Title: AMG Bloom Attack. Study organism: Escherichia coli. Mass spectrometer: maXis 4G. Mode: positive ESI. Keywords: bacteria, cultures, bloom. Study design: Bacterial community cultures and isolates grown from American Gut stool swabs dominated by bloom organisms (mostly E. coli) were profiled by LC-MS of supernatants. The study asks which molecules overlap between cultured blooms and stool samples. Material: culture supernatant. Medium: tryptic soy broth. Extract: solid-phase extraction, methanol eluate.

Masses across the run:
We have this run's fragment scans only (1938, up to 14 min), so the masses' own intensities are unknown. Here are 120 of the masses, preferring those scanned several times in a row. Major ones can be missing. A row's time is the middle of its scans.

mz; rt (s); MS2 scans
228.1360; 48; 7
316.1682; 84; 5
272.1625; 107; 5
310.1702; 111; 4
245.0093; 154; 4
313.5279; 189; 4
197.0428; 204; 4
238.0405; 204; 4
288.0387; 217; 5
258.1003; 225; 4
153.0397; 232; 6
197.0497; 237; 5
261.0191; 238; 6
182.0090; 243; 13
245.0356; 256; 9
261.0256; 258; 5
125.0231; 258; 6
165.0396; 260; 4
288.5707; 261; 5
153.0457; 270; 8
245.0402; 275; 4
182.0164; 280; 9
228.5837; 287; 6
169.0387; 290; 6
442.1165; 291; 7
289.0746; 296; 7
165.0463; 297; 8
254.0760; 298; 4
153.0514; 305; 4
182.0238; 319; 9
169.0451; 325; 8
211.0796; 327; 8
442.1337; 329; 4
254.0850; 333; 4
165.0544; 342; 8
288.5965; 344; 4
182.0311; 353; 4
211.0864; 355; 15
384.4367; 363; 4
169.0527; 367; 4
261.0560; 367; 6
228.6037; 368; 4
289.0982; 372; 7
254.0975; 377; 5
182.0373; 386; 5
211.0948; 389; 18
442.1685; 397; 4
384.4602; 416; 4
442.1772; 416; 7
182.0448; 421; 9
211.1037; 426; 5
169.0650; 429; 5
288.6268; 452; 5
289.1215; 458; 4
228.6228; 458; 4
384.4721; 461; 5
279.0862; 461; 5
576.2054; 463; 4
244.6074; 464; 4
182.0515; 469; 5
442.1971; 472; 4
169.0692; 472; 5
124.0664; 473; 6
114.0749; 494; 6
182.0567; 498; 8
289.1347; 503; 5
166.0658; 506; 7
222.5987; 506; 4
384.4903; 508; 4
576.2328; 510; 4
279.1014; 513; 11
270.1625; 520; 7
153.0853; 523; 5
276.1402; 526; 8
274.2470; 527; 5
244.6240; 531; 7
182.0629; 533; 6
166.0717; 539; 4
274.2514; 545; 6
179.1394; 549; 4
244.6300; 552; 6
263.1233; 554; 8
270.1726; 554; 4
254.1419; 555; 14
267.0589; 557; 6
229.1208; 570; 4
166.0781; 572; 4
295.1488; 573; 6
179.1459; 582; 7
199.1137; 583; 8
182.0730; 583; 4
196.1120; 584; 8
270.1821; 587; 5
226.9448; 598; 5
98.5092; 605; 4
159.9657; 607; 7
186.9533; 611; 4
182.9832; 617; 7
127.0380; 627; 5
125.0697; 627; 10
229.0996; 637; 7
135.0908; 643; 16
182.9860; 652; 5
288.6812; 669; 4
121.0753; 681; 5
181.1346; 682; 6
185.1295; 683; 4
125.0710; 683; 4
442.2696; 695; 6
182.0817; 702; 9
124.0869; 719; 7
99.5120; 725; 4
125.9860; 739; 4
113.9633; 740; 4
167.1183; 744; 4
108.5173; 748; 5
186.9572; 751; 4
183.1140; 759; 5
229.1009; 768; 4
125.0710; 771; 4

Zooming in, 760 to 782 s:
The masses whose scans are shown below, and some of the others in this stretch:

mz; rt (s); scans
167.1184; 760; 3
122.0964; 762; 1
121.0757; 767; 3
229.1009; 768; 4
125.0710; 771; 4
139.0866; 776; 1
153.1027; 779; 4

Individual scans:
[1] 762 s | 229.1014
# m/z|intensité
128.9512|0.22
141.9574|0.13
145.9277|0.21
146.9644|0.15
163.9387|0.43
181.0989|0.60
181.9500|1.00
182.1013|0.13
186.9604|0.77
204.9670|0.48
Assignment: Mass differences fit CH4S to 181.0989. No confident formula. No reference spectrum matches.

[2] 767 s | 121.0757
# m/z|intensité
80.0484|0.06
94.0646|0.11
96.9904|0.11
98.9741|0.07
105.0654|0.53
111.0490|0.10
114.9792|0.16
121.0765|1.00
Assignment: Mass differences fit HCN to 94.0646. Best ion formula, uncertain: C7H9N2+. This ion alone may not settle the call.

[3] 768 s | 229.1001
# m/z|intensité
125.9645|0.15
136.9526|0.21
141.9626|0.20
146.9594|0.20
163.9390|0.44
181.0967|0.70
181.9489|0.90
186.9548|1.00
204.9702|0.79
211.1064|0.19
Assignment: Mass differences fit CH4S to 181.0967. No confident formula. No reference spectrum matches.

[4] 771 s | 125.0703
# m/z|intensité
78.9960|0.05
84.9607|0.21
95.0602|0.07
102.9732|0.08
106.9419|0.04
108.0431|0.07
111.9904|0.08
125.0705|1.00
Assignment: Mass differences fit NH3 to 108.0431, CH2O to 95.0602. Best ion formula, uncertain: C6H9N2O+. A better scan would help confirm this.

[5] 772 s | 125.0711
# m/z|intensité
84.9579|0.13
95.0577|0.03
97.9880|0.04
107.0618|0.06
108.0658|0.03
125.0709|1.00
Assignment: Best ion formula, uncertain: C6H9N2O+.

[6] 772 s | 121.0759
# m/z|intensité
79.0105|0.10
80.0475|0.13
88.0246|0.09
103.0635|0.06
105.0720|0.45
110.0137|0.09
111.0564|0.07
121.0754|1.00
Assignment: Best ion formula, uncertain: C7H9N2+. This ion alone may not settle the call.

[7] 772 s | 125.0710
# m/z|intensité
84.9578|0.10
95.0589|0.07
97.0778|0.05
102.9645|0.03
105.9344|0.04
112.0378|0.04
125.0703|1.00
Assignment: Best ion formula, uncertain: C6H9N2O+. A better scan would help confirm this.

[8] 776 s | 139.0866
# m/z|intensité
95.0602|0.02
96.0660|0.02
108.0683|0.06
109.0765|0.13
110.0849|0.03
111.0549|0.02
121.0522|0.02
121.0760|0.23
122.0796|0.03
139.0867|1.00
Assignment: Fragments: 121.0760 C7H9N2+, 111.0549 C5H7N2O+, 109.0765 C6H9N2+, 95.0602 C5H7N2+. Ion C7H11N2O+, likely [M+H]+ of C7H10N2O; structure open. (p = 0.91).
Ranked candidates for C7H10N2O [M+H]+: 2-(3-methylpyrazin-2-yl)ethanol, Cc1nccnc1CCO, p=0.15 | 2-(6-methylpyrazin-2-yl)ethanol, Cc1cncc(CCO)n1, p=0.15 | 2-(5-methylpyrazin-2-yl)ethanol, Cc1cnc(CCO)cn1, p=0.05 | 3-(2-methyl-1H-imidazol-5-yl)prop-2-en-1-ol, Cc1ncc(C=CCO)[nH]1, p=0.03 | something else, p=0.62

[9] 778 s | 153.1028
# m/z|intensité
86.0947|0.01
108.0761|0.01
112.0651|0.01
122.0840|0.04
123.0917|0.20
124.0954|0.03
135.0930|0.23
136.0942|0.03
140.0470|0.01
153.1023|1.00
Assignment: Assigned ions: 135.0930 C8H11N2+, 123.0917 C7H11N2+. Ion C8H13N2O+, likely [M+H]+ of C8H12N2O; structure open. (p = 0.95)

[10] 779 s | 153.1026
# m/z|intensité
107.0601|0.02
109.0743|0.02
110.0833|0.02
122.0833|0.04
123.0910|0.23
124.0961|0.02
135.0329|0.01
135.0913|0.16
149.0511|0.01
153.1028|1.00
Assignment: Ion C8H13N2O+, likely [M+H]+ of C8H12N2O; structure open. (p = 0.94)

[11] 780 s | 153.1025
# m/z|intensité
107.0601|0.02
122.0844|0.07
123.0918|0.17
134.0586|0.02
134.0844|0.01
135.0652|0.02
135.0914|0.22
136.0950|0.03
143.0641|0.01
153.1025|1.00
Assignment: Assigned product ions: 135.0914 C8H11N2+, 123.0918 C7H11N2+, 107.0601 C6H7N2+. Ion C8H13N2O+, likely [M+H]+ of C8H12N2O; structure open. (p = 0.94)

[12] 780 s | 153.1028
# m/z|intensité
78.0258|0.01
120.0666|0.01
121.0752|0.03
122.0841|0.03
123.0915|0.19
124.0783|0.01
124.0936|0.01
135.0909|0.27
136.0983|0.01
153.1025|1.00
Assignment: Fragments: 135.0909 C8H11N2+, 123.0915 C7H11N2+, 121.0752 C7H9N2+. Ion C8H13N2O+, likely [M+H]+ of C8H12N2O; structure open. (p = 0.95)

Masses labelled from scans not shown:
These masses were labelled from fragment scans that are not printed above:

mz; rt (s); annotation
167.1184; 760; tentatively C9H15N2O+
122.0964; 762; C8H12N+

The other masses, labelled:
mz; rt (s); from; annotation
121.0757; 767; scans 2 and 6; tentatively C7H9N2+
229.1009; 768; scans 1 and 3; unknown
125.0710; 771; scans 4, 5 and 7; tentatively C6H9N2O+
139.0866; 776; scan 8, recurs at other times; probably C7H10N2O [M+H]+ (perhaps background, or a peak's tail)
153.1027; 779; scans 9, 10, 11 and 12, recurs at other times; probably C8H12N2O [M+H]+ (perhaps background, or a peak's tail)